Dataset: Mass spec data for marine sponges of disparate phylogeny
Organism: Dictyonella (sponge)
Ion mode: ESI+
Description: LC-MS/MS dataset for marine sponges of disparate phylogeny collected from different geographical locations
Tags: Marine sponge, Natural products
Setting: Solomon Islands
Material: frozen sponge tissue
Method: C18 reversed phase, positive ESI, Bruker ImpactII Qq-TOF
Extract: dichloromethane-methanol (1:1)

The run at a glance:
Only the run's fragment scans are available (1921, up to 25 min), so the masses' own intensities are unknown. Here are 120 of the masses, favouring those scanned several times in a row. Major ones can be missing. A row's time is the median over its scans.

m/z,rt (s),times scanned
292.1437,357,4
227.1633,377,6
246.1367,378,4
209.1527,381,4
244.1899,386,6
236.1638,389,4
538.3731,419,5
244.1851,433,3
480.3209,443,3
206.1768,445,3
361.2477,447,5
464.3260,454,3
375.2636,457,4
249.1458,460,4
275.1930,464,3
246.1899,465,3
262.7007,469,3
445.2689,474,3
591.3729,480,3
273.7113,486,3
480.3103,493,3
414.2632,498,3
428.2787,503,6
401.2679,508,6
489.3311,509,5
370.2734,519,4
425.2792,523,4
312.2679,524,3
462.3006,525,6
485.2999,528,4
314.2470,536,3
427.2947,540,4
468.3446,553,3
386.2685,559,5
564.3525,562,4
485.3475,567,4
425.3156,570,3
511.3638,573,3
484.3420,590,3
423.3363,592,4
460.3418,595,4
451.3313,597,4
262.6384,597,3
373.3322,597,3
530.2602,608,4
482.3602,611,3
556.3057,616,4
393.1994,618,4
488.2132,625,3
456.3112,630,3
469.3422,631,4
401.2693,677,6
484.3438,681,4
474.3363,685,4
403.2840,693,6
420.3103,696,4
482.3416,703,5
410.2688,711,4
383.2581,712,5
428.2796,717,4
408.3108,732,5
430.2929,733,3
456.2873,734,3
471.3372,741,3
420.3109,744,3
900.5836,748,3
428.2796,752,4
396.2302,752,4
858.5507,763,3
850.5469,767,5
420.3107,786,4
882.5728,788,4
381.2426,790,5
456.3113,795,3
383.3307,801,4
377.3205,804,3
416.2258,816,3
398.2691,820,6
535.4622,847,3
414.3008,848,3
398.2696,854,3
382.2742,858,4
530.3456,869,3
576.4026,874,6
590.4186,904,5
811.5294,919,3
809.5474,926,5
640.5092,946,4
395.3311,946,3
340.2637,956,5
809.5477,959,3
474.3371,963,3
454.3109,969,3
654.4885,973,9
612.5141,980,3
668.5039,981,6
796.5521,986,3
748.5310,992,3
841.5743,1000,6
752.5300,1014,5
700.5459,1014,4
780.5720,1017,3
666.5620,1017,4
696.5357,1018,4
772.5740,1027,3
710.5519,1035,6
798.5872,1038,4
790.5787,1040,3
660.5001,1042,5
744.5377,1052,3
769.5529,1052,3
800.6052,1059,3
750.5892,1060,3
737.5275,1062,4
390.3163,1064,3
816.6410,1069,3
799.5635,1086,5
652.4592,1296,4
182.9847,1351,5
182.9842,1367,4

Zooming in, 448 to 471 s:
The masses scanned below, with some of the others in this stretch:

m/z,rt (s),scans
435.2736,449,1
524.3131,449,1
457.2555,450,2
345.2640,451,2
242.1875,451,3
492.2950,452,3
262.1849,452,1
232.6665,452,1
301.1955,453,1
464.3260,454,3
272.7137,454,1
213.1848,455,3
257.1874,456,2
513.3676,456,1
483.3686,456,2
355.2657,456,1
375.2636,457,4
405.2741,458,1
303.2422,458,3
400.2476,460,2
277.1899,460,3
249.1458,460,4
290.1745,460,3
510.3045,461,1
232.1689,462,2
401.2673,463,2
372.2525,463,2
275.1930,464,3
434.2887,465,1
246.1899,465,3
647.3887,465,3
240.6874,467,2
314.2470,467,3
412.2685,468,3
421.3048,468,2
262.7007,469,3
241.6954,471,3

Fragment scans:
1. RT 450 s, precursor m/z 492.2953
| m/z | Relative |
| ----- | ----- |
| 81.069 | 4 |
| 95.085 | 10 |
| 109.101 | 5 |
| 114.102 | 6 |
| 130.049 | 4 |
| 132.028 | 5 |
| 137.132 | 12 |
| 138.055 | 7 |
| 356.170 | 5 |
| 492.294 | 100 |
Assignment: Composition C27H42NO7+; not identified further. Estimated probability 0.99.
Assigned peaks:
m/z 81.069 C6H9+
m/z 95.085 C7H11+
m/z 109.101 C8H13+
m/z 130.049 C5H8NO3+
m/z 132.028 C4H6NO4+
m/z 138.055 C7H8NO2+
m/z 356.170 C17H26NO7+
m/z 492.294 precursor

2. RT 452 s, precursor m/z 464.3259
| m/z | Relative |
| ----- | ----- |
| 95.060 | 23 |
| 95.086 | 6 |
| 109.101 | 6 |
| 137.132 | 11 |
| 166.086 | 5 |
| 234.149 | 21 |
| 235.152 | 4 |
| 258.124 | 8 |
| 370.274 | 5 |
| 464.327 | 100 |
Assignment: Small ions: 109.101 C8H13+, 95.086 C7H11+, 95.060 C5H7N2+. Tentative formulas, best first: C29H42N3O2+ 0.10.

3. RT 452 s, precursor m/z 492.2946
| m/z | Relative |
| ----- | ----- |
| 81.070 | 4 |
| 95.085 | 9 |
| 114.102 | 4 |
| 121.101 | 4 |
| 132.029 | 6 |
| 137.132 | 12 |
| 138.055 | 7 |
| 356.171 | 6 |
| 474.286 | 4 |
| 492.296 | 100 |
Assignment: Composition C27H42NO7+; not identified further. Estimated probability 0.99.
Assigned peaks:
m/z 81.070 C6H9+
m/z 95.085 C7H11+
m/z 132.029 C4H6NO4+
m/z 138.055 C7H8NO2+
m/z 356.171 C17H26NO7+
m/z 474.286 C27H40NO6+ (H2O lost)
m/z 492.296 precursor

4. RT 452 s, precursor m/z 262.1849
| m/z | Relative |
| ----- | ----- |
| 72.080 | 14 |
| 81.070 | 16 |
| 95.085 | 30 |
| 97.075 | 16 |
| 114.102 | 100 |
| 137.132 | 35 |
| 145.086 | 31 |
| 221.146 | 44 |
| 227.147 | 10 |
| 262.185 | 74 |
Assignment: Small ions: 72.080 C4H10N+.

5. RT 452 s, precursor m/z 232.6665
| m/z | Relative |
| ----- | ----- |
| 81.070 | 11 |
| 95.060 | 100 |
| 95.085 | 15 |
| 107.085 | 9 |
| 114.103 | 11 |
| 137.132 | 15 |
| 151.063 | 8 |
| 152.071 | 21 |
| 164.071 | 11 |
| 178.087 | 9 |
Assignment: Unknown.

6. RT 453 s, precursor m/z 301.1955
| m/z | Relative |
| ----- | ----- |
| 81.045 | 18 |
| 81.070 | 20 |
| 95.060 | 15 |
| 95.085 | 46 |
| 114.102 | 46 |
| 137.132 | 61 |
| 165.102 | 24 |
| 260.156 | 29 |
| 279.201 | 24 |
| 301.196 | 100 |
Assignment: Small ions: 95.085 C7H11+, 95.060 C5H7N2+, 81.070 C6H9+, 81.045 C4H5N2+.

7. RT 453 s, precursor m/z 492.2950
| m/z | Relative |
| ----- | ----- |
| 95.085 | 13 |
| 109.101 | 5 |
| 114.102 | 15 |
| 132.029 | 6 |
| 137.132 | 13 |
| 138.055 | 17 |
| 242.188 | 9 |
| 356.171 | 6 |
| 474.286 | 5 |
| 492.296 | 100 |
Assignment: Composition C27H42NO7+; not identified further. Estimated probability 0.99.
Assigned peaks:
m/z 95.085 C7H11+
m/z 109.101 C8H13+
m/z 132.029 C4H6NO4+
m/z 138.055 C7H8NO2+
m/z 356.171 C17H26NO7+
m/z 474.286 C27H40NO6+ (H2O lost)
m/z 492.296 precursor

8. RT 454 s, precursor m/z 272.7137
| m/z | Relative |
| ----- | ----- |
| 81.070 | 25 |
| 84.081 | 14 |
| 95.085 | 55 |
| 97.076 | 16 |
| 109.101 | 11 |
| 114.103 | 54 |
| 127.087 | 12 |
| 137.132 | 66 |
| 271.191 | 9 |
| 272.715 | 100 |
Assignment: Unassigned.

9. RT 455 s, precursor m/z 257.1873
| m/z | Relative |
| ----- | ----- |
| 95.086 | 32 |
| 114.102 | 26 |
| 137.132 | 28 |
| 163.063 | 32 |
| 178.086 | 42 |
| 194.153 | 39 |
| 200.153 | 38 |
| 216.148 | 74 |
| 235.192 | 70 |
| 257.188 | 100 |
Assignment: Small ions: 95.086 C7H11+.

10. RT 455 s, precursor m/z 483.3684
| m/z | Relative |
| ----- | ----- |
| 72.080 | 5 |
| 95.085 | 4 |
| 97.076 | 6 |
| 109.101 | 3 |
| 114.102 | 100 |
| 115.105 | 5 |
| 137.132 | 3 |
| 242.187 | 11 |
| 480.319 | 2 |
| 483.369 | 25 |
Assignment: Tentative formulas, best first: C29H47N4O2+ 0.12.

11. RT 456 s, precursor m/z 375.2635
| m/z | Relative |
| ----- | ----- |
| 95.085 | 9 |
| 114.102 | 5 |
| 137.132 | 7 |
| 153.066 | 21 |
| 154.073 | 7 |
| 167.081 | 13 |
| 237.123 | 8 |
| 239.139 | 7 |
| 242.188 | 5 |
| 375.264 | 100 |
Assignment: Tentative composition C22H35N2O3+. Estimated probability 0.65.
Assigned peaks:
m/z 95.085 C7H11+
m/z 153.066 C7H9N2O2+
m/z 167.081 C8H11N2O2+
m/z 237.123 C12H17N2O3+
m/z 239.139 C12H19N2O3+
m/z 375.264 precursor

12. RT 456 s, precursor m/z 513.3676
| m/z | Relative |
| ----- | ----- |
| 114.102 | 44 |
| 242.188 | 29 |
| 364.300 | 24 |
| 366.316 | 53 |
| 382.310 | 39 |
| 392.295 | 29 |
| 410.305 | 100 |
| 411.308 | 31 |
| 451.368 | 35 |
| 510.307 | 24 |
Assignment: No confident match or formula.

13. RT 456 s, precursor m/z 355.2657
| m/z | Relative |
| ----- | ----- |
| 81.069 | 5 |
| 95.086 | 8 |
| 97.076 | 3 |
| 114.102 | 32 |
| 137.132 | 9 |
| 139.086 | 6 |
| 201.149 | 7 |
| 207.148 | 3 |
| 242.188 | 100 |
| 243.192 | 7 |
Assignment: Small ions: 95.086 C7H11+.

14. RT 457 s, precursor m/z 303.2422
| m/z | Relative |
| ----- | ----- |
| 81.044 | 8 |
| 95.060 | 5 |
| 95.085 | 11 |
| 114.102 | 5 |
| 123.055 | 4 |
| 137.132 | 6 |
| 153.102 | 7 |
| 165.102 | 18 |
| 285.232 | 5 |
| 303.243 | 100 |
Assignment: Likely formula C19H30N2O ([M+H]+, ion C19H31N2O+). Estimated probability 0.84.
Assigned peaks:
m/z 81.044 C4H5N2+
m/z 95.060 C5H7N2+
m/z 95.085 C7H11+
m/z 123.055 C6H7N2O+
m/z 153.102 C8H13N2O+
m/z 165.102 C9H13N2O+
m/z 285.232 C19H29N2+ (H2O lost)
m/z 303.243 precursor

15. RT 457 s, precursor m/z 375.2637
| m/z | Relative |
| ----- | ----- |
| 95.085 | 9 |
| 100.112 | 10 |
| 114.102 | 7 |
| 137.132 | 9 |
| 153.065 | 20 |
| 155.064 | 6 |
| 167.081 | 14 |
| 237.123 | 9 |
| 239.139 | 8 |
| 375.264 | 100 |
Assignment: Tentative composition C22H35N2O3+. Estimated probability 0.65.
Assigned peaks:
m/z 95.085 C7H11+
m/z 100.112 C6H14N+
m/z 153.065 C7H9N2O2+
m/z 167.081 C8H11N2O2+
m/z 237.123 C12H17N2O3+
m/z 239.139 C12H19N2O3+
m/z 375.264 precursor

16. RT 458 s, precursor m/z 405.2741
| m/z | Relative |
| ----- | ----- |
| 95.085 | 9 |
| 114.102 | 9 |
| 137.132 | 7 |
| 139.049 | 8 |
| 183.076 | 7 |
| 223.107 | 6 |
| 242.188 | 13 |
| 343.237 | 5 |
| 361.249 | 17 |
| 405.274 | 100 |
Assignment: Tentative composition C23H37N2O4+. Estimated probability 0.76.
Assigned peaks:
m/z 95.085 C7H11+
m/z 139.049 C6H7N2O2+
m/z 183.076 C8H11N2O3+
m/z 223.107 C11H15N2O3+
m/z 343.237 C21H31N2O2+ (C2H6O2 lost)
m/z 361.249 C21H33N2O3+ (C2H4O lost)
m/z 405.274 precursor

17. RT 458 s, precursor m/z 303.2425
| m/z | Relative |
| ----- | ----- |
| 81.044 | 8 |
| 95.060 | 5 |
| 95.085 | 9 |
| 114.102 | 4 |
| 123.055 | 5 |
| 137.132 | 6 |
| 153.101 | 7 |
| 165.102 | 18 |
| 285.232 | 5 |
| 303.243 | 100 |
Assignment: Likely formula C19H30N2O ([M+H]+, ion C19H31N2O+). Estimated probability 0.84.
Assigned peaks:
m/z 81.044 C4H5N2+
m/z 95.060 C5H7N2+
m/z 95.085 C7H11+
m/z 123.055 C6H7N2O+
m/z 153.101 C8H13N2O+
m/z 165.102 C9H13N2O+
m/z 285.232 C19H29N2+ (H2O lost)
m/z 303.243 precursor

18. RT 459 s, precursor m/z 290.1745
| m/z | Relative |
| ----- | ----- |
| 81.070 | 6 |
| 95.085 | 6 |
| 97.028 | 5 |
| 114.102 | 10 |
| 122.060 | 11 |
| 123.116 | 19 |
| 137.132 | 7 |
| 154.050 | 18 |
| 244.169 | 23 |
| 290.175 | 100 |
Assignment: Composition C17H24NO3+; not identified further. Estimated probability 1.00.
Assigned peaks:
m/z 81.070 C6H9+
m/z 95.085 C7H11+
m/z 97.028 C5H5O2+
m/z 122.060 C7H8NO+
m/z 154.050 C7H8NO3+
m/z 244.169 C16H22NO+ (CH2O2 lost)
m/z 290.175 precursor

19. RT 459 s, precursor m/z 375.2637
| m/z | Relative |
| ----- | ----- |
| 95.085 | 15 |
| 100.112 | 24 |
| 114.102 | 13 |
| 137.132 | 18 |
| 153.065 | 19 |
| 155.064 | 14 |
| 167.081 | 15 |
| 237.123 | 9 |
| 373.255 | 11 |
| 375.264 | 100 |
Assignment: Tentative composition C22H35N2O3+. Estimated probability 0.65.
Assigned peaks:
m/z 95.085 C7H11+
m/z 100.112 C6H14N+
m/z 153.065 C7H9N2O2+
m/z 167.081 C8H11N2O2+
m/z 237.123 C12H17N2O3+
m/z 375.264 precursor

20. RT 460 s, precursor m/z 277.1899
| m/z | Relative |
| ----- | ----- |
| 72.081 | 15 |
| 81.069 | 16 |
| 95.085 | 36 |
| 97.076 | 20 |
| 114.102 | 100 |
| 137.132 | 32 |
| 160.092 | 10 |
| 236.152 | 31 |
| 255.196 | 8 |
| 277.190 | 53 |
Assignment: Small ions: 97.076 C5H9N2+, 95.085 C7H11+, 81.069 C6H9+, 72.081 C4H10N+.

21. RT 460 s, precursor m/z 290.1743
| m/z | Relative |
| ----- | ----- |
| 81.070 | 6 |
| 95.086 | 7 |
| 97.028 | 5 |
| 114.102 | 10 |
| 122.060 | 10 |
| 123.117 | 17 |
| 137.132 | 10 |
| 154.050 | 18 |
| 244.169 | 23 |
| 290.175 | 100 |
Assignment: Composition C17H24NO3+; not identified further. Estimated probability 1.00.
Assigned peaks:
m/z 81.070 C6H9+
m/z 95.086 C7H11+
m/z 97.028 C5H5O2+
m/z 122.060 C7H8NO+
m/z 154.050 C7H8NO3+
m/z 244.169 C16H22NO+ (CH2O2 lost)
m/z 290.175 precursor

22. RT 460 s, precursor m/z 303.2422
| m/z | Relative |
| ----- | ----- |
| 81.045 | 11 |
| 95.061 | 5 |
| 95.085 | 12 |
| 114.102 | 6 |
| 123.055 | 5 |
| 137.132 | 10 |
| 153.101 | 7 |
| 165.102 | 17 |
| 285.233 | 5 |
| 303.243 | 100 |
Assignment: Likely formula C19H30N2O ([M+H]+, ion C19H31N2O+). Estimated probability 0.84. Likely class: Prenol lipids.
Assigned peaks:
m/z 81.045 C4H5N2+
m/z 95.061 C5H7N2+
m/z 95.085 C7H11+
m/z 123.055 C6H7N2O+
m/z 153.101 C8H13N2O+
m/z 165.102 C9H13N2O+
m/z 285.233 C19H29N2+ (H2O lost)
m/z 303.243 precursor

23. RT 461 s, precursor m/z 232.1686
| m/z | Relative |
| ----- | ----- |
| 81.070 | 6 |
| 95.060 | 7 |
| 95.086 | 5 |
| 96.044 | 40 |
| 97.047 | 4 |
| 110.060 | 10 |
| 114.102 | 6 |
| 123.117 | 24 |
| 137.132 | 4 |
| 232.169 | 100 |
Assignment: Likely formula C15H21NO ([M+H]+, ion C15H22NO+). Estimated probability 0.73.
Assigned peaks:
m/z 81.070 C6H9+
m/z 95.086 C7H11+
m/z 96.044 C5H6NO+
m/z 110.060 C6H8NO+
m/z 232.169 precursor

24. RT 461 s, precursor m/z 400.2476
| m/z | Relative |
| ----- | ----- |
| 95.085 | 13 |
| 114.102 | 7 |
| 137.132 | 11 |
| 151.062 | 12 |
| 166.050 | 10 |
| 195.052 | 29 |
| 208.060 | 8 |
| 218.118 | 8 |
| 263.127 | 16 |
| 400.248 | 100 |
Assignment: Tentative formulas, best first: C24H34NO4+ 0.68. Assuming C24H34NO4+: peaks explained: 263.127 C15H19O4+, 218.118 C13H16NO2+, 208.060 C10H10NO4+, 166.050 C8H8NO3+, 95.085 C7H11+.

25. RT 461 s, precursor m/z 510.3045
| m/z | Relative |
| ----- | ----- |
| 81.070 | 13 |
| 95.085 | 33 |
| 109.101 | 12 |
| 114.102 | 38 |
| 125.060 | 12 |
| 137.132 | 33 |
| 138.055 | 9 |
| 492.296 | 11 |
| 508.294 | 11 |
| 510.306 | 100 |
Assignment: Tentative composition C27H44NO8+. Estimated probability 0.60.
Assigned peaks:
m/z 81.070 C6H9+
m/z 95.085 C7H11+
m/z 109.101 C8H13+
m/z 125.060 C7H9O2+
m/z 138.055 C7H8NO2+
m/z 492.296 C27H42NO7+ (H2O lost)
m/z 510.306 precursor

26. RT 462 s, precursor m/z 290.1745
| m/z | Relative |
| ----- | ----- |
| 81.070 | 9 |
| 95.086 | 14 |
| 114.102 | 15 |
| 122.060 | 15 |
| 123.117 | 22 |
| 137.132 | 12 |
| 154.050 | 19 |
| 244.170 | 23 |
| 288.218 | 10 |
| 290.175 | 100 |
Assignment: Composition C17H24NO3+; not identified further. Estimated probability 1.00.
Assigned peaks:
m/z 81.070 C6H9+
m/z 95.086 C7H11+
m/z 122.060 C7H8NO+
m/z 154.050 C7H8NO3+
m/z 244.170 C16H22NO+ (CH2O2 lost)
m/z 290.175 precursor

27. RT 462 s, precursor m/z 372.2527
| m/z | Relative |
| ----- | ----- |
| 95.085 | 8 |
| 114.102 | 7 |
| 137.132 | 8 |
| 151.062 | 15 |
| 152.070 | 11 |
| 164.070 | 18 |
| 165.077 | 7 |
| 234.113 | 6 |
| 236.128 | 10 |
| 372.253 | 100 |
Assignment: Likely formula C23H33NO3 ([M+H]+, ion C23H34NO3+). Estimated probability 0.79.
Assigned peaks:
m/z 95.085 C7H11+
m/z 152.070 C8H10NO2+
m/z 164.070 C9H10NO2+
m/z 234.113 C13H16NO3+
m/z 236.128 C13H18NO3+
m/z 372.253 precursor
Candidates for C23H33NO3 [M+H]+, with the chance of each:
CC1=CCCC2C1(C)CCC(C)C2(C)CC1=CC(=O)C=C(NCCO)C1=O: 0.17
CC1=CCCC2C1(C)CCC(C)C2(C)CC1=CC(=O)C(NCCO)=CC1=O: 0.15
something else: 0.68

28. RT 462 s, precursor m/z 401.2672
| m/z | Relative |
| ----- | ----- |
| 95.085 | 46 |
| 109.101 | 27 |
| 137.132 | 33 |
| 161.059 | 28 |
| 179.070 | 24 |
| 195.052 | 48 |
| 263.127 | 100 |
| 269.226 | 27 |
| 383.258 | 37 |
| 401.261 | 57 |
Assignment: Composition C25H37O4+; not identified further. Estimated probability 0.99.
Assigned peaks:
m/z 95.085 C7H11+
m/z 109.101 C8H13+
m/z 161.059 C10H9O2+
m/z 179.070 C10H11O3+
m/z 263.127 C15H19O4+
m/z 269.226 C20H29+
m/z 383.258 C25H35O3+ (H2O lost)

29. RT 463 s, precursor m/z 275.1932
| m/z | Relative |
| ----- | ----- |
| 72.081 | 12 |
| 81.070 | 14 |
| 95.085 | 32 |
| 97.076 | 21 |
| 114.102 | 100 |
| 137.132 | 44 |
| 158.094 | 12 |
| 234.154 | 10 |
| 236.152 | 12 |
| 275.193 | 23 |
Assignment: Small ions: 72.081 C4H10N+.

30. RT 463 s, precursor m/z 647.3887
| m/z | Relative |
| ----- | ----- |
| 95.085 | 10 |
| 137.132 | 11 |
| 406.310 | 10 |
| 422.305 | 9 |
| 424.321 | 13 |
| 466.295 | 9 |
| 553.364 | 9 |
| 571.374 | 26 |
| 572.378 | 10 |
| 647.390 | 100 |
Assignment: Small ions: 95.085 C7H11+. Tentative formulas, best first: C35H55N2O9+ 0.22.

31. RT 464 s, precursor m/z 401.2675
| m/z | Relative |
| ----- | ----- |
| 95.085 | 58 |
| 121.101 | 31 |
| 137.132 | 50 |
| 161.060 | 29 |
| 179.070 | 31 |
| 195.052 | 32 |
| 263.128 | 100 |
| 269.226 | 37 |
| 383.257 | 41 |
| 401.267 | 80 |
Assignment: Composition C25H37O4+; not identified further. Estimated probability 0.99.
Assigned peaks:
m/z 95.085 C7H11+
m/z 161.060 C10H9O2+
m/z 179.070 C10H11O3+
m/z 263.128 C15H19O4+
m/z 269.226 C20H29+
m/z 383.257 C25H35O3+ (H2O lost)
m/z 401.267 precursor

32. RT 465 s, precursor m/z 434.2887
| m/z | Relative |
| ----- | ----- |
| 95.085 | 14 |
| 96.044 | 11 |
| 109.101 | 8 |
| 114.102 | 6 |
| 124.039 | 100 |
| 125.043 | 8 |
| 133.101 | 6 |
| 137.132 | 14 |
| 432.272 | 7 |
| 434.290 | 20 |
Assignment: Composition C25H40NO5+; not identified further. Estimated probability 0.99.
Assigned peaks:
m/z 95.085 C7H11+
m/z 96.044 C5H6NO+
m/z 109.101 C8H13+
m/z 124.039 C6H6NO2+
m/z 133.101 C10H13+
m/z 434.290 precursor

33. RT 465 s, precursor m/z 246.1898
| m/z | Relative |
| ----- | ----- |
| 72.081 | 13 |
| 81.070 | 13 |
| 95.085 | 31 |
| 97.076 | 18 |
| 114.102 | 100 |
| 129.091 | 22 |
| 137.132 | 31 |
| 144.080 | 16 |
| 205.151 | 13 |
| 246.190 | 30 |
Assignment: Small ions: 72.081 C4H10N+.

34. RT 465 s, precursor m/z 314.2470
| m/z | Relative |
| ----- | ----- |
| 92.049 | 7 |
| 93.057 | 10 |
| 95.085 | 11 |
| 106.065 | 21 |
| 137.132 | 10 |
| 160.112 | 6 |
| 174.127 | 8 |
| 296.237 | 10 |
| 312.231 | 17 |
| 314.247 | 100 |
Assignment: Composition C21H32NO+; not identified further. Estimated probability 0.99.
Assigned peaks:
m/z 92.049 C6H6N+
m/z 95.085 C7H11+
m/z 106.065 C7H8N+
m/z 160.112 C11H14N+
m/z 174.127 C12H16N+
m/z 296.237 C21H30N+ (H2O lost)
m/z 314.247 precursor

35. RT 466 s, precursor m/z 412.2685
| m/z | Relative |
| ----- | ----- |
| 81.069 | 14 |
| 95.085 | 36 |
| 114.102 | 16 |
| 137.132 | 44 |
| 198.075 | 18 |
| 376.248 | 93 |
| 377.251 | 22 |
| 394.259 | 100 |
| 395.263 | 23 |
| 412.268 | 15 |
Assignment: Likely formula C22H37NO6 ([M+H]+, ion C22H38NO6+). Estimated probability 0.72.
Assigned peaks:
m/z 81.069 C6H9+
m/z 95.085 C7H11+
m/z 198.075 C9H12NO4+
m/z 376.248 C22H34NO4+ (2 H2O lost)
m/z 394.259 C22H36NO5+ (H2O lost)
m/z 412.268 precursor

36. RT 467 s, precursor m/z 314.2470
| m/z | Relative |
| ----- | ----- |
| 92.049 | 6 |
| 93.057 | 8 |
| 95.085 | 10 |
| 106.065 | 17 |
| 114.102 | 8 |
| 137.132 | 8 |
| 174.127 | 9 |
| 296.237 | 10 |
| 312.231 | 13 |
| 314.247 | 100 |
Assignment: Composition C21H32NO+; not identified further. Estimated probability 0.99.
Assigned peaks:
m/z 92.049 C6H6N+
m/z 95.085 C7H11+
m/z 106.065 C7H8N+
m/z 174.127 C12H16N+
m/z 296.237 C21H30N+ (H2O lost)
m/z 314.247 precursor

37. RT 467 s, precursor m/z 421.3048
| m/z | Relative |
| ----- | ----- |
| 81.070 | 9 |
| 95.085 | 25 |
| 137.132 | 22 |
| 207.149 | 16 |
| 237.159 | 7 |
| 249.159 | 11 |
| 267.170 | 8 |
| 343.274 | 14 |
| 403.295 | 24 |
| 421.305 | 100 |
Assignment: Likely formula C24H40N2O4 ([M+H]+, ion C24H41N2O4+). Estimated probability 0.78.
Assigned peaks:
m/z 81.070 C6H9+
m/z 95.085 C7H11+
m/z 207.149 C12H19N2O+
m/z 237.159 C13H21N2O2+
m/z 249.159 C14H21N2O2+
m/z 267.170 C14H23N2O3+
m/z 343.274 C22H35N2O+ (C2H6O3 lost)
m/z 403.295 C24H39N2O3+ (H2O lost)
m/z 421.305 precursor

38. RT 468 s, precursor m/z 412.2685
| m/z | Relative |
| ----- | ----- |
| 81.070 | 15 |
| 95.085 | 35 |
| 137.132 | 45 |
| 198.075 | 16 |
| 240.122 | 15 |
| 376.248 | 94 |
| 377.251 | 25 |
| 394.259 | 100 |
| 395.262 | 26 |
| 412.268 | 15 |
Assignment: Likely formula C22H37NO6 ([M+H]+, ion C22H38NO6+). Estimated probability 0.72.
Assigned peaks:
m/z 81.070 C6H9+
m/z 95.085 C7H11+
m/z 198.075 C9H12NO4+
m/z 240.122 C12H18NO4+
m/z 376.248 C22H34NO4+ (2 H2O lost)
m/z 394.259 C22H36NO5+ (H2O lost)
m/z 412.268 precursor

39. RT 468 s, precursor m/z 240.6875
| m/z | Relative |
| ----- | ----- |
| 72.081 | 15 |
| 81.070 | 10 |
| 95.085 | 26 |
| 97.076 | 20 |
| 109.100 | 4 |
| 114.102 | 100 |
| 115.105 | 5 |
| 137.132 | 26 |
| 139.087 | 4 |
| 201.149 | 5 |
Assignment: No confident match or formula.

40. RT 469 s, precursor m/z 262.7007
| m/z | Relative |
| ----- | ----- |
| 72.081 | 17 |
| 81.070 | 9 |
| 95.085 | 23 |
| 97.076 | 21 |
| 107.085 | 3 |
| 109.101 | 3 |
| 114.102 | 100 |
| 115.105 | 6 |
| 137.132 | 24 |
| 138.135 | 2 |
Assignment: Not annotated.

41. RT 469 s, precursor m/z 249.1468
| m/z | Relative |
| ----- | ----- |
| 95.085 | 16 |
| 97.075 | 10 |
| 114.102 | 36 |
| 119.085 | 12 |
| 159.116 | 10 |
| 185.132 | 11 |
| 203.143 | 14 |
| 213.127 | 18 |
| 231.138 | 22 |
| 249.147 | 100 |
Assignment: Likely formula C15H20O3 ([M+H]+, ion C15H21O3+). Estimated probability 1.00.
Assigned peaks:
m/z 95.085 C7H11+
m/z 119.085 C9H11+
m/z 159.116 C12H15+ (C3H6O3 lost)
m/z 185.132 C14H17+ (CH2O2 + H2O lost)
m/z 203.143 C14H19O+ (CH2O2 lost)
m/z 213.127 C15H17O+ (2 H2O lost)
m/z 231.138 C15H19O2+ (H2O lost)
m/z 249.147 precursor
Candidates for C15H20O3 [M+H]+, with the chance of each:
Atractylenolide III, C=C1CCCC2(C)CC3(O)OC(=O)C(C)=C3CC12: 0.16
Haageanolide, C=C1C(=O)OC2C=C(C)CCC=C(C)C(O)CC12: 0.09
CC1=CC2CC34OC5OC5C3(O4)C(C)(C)C2CC1: 0.05
something else: 0.70

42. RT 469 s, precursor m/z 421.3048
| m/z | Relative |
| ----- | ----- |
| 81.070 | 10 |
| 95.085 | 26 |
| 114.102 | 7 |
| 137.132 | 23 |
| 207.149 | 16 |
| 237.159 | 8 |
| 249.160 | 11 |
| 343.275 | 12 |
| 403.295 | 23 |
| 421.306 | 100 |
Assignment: Likely formula C24H40N2O4 ([M+H]+, ion C24H41N2O4+). Estimated probability 0.78.
Assigned peaks:
m/z 81.070 C6H9+
m/z 95.085 C7H11+
m/z 207.149 C12H19N2O+
m/z 237.159 C13H21N2O2+
m/z 249.160 C14H21N2O2+
m/z 343.275 C22H35N2O+ (C2H6O3 lost)
m/z 403.295 C24H39N2O3+ (H2O lost)
m/z 421.306 precursor

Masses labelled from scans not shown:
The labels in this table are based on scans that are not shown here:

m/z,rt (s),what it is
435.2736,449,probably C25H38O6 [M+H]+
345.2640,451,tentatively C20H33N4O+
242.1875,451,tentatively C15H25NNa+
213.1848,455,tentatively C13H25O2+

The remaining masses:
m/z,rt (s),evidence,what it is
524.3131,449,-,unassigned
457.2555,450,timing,probably [M+Na]+ of the molecule that gives 435.2736 (C25H38O6)
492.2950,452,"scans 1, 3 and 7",C27H42NO7+
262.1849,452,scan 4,unassigned
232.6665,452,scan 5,unassigned
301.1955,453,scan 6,unassigned
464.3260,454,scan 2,unassigned
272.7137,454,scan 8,unassigned
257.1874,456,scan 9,unassigned
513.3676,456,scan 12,unassigned
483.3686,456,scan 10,unassigned
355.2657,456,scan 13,unassigned
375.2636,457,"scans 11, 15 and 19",tentatively C22H35N2O3+
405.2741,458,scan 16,tentatively C23H37N2O4+
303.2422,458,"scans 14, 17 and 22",probably C19H30N2O [M+H]+
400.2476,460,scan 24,unassigned
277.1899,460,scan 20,unassigned
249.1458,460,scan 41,probably C15H20O3 [M+H]+
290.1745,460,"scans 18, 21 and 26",C17H24NO3+
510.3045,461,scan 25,tentatively C27H44NO8+
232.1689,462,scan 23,probably C15H21NO [M+H]+
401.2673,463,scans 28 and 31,C25H37O4+
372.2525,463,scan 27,probably C23H33NO3 [M+H]+
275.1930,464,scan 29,unassigned
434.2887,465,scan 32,C25H40NO5+
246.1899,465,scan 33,unassigned
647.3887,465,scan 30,unassigned
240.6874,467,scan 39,unassigned
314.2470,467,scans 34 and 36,C21H32NO+
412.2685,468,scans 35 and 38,probably C22H37NO6 [M+H]+
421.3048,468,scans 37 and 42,probably C24H40N2O4 [M+H]+
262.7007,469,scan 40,unassigned
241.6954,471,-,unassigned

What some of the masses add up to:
- At 449 s, 2 masses probably come from one molecule, C25H38O6: 435.2736 [M+H]+ and 457.2555 [M+Na]+.